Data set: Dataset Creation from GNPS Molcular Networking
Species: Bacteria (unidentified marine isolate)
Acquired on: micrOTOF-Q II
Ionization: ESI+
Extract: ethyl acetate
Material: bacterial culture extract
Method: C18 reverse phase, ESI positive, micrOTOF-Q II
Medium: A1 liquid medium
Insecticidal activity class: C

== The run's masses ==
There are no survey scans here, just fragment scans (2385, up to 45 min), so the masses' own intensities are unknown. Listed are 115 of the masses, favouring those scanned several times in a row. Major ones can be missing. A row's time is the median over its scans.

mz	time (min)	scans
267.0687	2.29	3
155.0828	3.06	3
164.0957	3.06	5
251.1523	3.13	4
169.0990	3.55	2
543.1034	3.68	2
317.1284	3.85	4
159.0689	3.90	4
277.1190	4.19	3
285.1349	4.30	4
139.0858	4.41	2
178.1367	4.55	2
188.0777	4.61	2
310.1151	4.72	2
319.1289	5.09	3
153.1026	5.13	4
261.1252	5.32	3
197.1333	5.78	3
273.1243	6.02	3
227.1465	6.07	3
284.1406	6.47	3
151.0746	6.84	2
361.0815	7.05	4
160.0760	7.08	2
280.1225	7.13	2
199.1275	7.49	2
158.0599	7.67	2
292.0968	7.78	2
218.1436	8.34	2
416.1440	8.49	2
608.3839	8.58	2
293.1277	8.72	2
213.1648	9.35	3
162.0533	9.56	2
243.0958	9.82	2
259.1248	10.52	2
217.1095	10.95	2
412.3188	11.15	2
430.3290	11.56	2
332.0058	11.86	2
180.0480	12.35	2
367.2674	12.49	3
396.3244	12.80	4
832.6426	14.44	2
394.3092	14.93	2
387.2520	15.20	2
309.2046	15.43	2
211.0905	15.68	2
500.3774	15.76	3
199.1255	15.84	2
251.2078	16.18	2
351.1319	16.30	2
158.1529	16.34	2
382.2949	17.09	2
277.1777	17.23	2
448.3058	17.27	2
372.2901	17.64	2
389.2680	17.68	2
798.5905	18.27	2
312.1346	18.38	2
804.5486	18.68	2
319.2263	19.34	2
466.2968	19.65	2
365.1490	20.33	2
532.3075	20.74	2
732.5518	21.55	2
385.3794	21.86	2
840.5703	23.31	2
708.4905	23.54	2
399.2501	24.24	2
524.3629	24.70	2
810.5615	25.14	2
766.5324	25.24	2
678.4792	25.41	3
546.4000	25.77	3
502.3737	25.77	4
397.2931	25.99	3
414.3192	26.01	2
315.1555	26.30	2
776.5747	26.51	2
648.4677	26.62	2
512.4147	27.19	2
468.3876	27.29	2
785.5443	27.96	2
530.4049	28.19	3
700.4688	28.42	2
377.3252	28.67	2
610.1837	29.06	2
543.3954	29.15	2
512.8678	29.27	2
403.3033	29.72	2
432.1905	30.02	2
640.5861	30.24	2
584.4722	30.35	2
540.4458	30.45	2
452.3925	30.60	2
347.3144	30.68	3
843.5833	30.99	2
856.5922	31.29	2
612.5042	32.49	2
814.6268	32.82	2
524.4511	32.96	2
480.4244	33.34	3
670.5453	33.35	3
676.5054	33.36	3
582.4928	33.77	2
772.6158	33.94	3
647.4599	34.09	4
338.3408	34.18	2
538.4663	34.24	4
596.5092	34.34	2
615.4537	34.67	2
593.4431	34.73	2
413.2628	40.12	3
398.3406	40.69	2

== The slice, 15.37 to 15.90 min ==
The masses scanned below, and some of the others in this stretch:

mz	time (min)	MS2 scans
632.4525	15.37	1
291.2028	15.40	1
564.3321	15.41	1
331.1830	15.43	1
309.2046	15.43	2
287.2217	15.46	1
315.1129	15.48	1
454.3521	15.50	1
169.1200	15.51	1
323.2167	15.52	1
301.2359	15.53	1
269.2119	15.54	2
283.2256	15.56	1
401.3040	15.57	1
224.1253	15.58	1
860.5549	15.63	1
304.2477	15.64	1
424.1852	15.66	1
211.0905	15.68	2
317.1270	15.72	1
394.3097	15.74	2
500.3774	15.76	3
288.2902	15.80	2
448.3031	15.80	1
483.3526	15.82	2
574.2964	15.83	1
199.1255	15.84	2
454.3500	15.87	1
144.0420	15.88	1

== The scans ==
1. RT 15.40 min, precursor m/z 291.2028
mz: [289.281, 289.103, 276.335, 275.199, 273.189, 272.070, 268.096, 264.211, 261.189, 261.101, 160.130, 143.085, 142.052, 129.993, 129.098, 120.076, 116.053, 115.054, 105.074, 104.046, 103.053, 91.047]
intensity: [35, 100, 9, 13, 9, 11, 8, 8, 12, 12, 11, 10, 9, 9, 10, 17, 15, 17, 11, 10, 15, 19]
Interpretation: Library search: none. No confident formula.

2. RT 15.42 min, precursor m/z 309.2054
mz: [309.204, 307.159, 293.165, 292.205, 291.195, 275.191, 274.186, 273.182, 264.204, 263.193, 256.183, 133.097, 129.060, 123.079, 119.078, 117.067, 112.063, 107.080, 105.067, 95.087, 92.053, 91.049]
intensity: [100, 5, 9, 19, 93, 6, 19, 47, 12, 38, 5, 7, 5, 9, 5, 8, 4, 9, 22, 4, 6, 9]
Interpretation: Best ion formula, uncertain: C16H30NaO4+. This ion alone may not settle the call.

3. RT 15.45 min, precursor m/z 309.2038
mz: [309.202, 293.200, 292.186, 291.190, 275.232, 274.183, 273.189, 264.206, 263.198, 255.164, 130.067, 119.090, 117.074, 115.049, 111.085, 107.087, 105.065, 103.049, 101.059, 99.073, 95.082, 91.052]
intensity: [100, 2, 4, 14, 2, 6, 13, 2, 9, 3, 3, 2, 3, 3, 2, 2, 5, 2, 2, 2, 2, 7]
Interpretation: Best ion formula, uncertain: C16H30NaO4+. This ion alone may not settle the call.

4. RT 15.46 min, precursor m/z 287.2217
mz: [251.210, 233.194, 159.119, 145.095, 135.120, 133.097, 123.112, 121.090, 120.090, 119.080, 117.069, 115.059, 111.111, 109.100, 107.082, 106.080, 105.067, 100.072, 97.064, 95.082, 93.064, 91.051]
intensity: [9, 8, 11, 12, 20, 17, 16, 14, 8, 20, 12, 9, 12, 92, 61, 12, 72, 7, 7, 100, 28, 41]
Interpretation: Composition C16H31O4+; not identified further. Some main peaks are unassigned, so the spectrum may be mixed.

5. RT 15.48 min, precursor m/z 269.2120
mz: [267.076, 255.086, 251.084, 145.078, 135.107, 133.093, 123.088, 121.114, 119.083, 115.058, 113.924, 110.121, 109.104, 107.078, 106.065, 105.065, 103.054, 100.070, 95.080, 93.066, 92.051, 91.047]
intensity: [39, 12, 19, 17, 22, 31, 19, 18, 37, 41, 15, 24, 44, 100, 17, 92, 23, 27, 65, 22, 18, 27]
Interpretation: Best ion formula, uncertain: C16H29O3+. This ion alone may not settle the call. Some main peaks are unassigned, so the spectrum may be mixed.

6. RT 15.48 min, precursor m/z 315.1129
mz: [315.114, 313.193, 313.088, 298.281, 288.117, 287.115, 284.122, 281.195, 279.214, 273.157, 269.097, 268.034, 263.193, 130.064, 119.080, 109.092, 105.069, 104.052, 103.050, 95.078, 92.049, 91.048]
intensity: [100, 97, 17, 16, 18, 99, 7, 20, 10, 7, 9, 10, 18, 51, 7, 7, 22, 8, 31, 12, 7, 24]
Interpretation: Best ion formula, uncertain: C20H15N2O2+.

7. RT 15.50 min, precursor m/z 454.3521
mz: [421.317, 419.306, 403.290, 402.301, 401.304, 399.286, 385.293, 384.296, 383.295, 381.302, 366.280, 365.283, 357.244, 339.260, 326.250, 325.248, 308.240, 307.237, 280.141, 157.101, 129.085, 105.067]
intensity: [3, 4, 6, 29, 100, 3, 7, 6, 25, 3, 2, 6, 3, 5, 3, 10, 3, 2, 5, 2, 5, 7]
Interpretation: Composition C26H48NO5+; not identified further.
Assigned peaks:
  m/z 365.283 C26H37O+
  m/z 383.295 C26H39O2+
  m/z 385.293 C22H41O5+ loss of C4H7N
  m/z 401.304 C26H41O3+ loss of 2 H2O + NH3
  m/z 402.301 C25H40NO3+

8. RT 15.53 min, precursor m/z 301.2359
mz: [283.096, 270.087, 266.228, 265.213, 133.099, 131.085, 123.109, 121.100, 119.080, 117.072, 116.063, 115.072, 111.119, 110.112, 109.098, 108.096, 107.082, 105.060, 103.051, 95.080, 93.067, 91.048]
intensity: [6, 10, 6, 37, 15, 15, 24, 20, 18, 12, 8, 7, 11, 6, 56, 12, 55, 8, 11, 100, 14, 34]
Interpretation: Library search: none. No confident formula. Neutral losses: 2 H2O to 265.213.

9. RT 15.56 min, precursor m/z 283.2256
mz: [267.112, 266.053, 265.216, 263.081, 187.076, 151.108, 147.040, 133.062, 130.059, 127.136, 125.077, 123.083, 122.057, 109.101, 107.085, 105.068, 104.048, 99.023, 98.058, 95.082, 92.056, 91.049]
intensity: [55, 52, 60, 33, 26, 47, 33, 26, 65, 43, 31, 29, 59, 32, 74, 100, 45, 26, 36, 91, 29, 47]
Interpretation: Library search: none. No confident formula. Small ions: 109.101 C8H13+, 107.085 C8H11+.

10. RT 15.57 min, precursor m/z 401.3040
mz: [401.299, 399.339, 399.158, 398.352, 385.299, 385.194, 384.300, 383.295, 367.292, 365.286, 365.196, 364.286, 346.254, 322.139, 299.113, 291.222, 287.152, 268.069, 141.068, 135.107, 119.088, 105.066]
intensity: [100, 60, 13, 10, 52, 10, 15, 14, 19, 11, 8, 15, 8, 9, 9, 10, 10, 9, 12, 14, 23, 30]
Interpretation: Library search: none. No confident formula.

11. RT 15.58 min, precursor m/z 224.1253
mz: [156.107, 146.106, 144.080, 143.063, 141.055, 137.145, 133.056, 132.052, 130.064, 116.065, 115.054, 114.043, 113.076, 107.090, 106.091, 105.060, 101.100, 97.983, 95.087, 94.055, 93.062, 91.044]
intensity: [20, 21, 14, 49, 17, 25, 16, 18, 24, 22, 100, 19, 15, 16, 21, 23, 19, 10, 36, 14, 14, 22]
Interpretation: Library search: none. No confident formula.

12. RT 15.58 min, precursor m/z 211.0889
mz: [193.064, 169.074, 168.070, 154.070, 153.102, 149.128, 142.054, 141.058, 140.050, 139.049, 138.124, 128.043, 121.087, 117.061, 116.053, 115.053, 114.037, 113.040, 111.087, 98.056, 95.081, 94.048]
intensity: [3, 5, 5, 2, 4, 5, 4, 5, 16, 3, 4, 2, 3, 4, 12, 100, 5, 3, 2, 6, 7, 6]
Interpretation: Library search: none. Ranked ion formulas (unconfirmed): C10H15N2OS+, score 0.14.

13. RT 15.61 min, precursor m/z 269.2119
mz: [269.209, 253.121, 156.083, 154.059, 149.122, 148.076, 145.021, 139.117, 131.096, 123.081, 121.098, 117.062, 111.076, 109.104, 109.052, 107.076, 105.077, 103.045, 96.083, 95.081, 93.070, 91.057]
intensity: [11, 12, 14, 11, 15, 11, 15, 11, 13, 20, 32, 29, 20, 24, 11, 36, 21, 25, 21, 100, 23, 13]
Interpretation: Best ion formula, uncertain: C16H29O3+. The call may need more than this one scan. Some main peaks are unassigned, so the spectrum may be mixed.

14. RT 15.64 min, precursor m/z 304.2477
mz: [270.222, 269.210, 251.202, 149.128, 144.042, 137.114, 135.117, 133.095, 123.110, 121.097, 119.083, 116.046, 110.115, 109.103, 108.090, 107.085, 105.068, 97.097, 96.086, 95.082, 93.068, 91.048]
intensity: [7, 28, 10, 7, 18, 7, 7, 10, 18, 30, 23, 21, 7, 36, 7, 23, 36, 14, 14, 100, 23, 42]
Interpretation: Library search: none. No confident formula. Neutral losses: H2O + NH3 to 269.210.

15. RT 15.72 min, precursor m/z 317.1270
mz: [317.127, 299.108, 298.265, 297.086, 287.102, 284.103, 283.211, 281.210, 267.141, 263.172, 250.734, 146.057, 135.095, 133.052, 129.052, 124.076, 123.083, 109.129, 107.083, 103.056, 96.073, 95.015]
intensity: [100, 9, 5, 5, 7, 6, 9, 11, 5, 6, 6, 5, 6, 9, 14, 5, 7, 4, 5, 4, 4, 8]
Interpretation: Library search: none. No confident formula. Small ions: 124.076 C7H10NO+.

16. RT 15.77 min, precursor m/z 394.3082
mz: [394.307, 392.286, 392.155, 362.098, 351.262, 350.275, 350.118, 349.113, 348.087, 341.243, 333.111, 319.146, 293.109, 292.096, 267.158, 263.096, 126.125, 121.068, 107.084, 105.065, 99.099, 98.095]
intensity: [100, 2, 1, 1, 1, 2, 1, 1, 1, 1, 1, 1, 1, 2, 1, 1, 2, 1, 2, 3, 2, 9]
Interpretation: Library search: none. No confident formula. Small ions: 105.065 C3H9N2O2+, 98.095 C6H12N+.

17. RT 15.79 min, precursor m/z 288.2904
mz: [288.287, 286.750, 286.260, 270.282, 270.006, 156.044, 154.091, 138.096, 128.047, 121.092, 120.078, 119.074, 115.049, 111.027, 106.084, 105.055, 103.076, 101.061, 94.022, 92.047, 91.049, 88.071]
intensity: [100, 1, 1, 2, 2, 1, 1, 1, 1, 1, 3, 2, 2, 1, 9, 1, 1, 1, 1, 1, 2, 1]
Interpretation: Best ion formula, uncertain: C17H38NO2+.

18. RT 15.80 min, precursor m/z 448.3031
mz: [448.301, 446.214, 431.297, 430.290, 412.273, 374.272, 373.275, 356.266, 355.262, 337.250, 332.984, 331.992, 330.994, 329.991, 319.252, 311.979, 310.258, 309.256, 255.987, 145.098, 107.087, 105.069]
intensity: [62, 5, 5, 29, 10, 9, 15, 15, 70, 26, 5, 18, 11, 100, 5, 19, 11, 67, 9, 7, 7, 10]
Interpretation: Best ion formula, uncertain: C26H42NO5+.

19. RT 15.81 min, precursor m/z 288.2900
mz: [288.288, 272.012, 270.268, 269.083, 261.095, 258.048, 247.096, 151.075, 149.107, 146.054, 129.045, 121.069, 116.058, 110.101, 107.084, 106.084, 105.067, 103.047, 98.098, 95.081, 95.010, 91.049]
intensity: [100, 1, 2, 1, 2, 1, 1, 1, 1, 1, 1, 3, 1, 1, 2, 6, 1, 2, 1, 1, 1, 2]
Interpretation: Best ion formula, uncertain: C17H38NO2+.

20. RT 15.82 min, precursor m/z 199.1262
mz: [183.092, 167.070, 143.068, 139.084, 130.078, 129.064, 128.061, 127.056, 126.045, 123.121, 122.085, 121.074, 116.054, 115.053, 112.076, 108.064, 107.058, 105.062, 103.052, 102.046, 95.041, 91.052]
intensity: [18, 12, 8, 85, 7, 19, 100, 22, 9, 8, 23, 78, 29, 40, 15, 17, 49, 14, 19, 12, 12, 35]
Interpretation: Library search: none. No confident formula.

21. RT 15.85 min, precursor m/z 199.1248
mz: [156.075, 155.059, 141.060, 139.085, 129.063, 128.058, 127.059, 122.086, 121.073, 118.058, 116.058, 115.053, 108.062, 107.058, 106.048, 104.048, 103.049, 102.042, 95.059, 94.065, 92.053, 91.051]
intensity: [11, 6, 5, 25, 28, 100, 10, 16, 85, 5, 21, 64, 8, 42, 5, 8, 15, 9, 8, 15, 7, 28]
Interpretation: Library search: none. No confident formula. Small ions: 94.065 C6H8N+.

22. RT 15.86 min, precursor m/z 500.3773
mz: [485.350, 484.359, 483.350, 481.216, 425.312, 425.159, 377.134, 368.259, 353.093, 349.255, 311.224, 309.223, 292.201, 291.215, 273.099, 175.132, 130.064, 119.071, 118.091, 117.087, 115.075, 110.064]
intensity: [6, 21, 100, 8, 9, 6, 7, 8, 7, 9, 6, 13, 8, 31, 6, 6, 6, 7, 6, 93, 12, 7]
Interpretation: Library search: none. No confident formula. Neutral losses: NH3 to 483.350. Small ions: 130.064 C9H8N+.

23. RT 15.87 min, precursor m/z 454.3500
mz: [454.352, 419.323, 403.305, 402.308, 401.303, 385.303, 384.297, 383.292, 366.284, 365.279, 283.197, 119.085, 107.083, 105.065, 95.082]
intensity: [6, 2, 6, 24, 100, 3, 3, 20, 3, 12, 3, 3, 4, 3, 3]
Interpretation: Best ion formula, uncertain: C26H48NO5+.
Possible structures for C26H44O5 [M+NH4]+ (probability):
  CCC1C(O)C2C3CCC(C(C)CCC(=O)O)C3(C)CC(O)C2C2(C)CCC(O)CC12: 6%
  CCOC(=O)CCC(C)C1CCC2C3C(O)C(O)C4CC(O)CCC4(C)C3CCC12C: 6%
  CCC1C(O)C2C(CC(O)C3(C)C(C(C)CCC(=O)O)CCC23)C2(C)CCC(O)CC12: 3%
  other: 85%
Assigned peaks:
  m/z 383.292 C26H39O2+
  m/z 401.303 C26H41O3+ loss of 2 H2O + NH3
  m/z 454.352 precursor

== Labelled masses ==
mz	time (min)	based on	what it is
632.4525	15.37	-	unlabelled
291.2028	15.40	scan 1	unlabelled
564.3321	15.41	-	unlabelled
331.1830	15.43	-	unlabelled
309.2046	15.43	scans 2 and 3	tentatively C16H30NaO4+
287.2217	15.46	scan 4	probably C16H31O4+ (the spectrum may be mixed)
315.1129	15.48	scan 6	tentatively C20H15N2O2+
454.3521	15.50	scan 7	C26H48NO5+
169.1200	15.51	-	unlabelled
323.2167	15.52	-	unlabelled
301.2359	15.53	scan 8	unlabelled
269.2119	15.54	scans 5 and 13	tentatively C16H29O3+ (the spectrum may be mixed)
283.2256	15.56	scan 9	unlabelled
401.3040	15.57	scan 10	unlabelled
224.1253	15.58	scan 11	unlabelled
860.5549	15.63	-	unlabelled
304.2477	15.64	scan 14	unlabelled
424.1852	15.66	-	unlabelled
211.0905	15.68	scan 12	unlabelled
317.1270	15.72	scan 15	unlabelled
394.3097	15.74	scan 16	unlabelled
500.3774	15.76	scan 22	unlabelled
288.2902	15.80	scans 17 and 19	tentatively C17H38NO2+
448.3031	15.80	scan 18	tentatively C26H42NO5+
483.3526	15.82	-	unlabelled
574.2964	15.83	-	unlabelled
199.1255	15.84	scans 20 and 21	unlabelled
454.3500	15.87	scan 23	tentatively C26H48NO5+
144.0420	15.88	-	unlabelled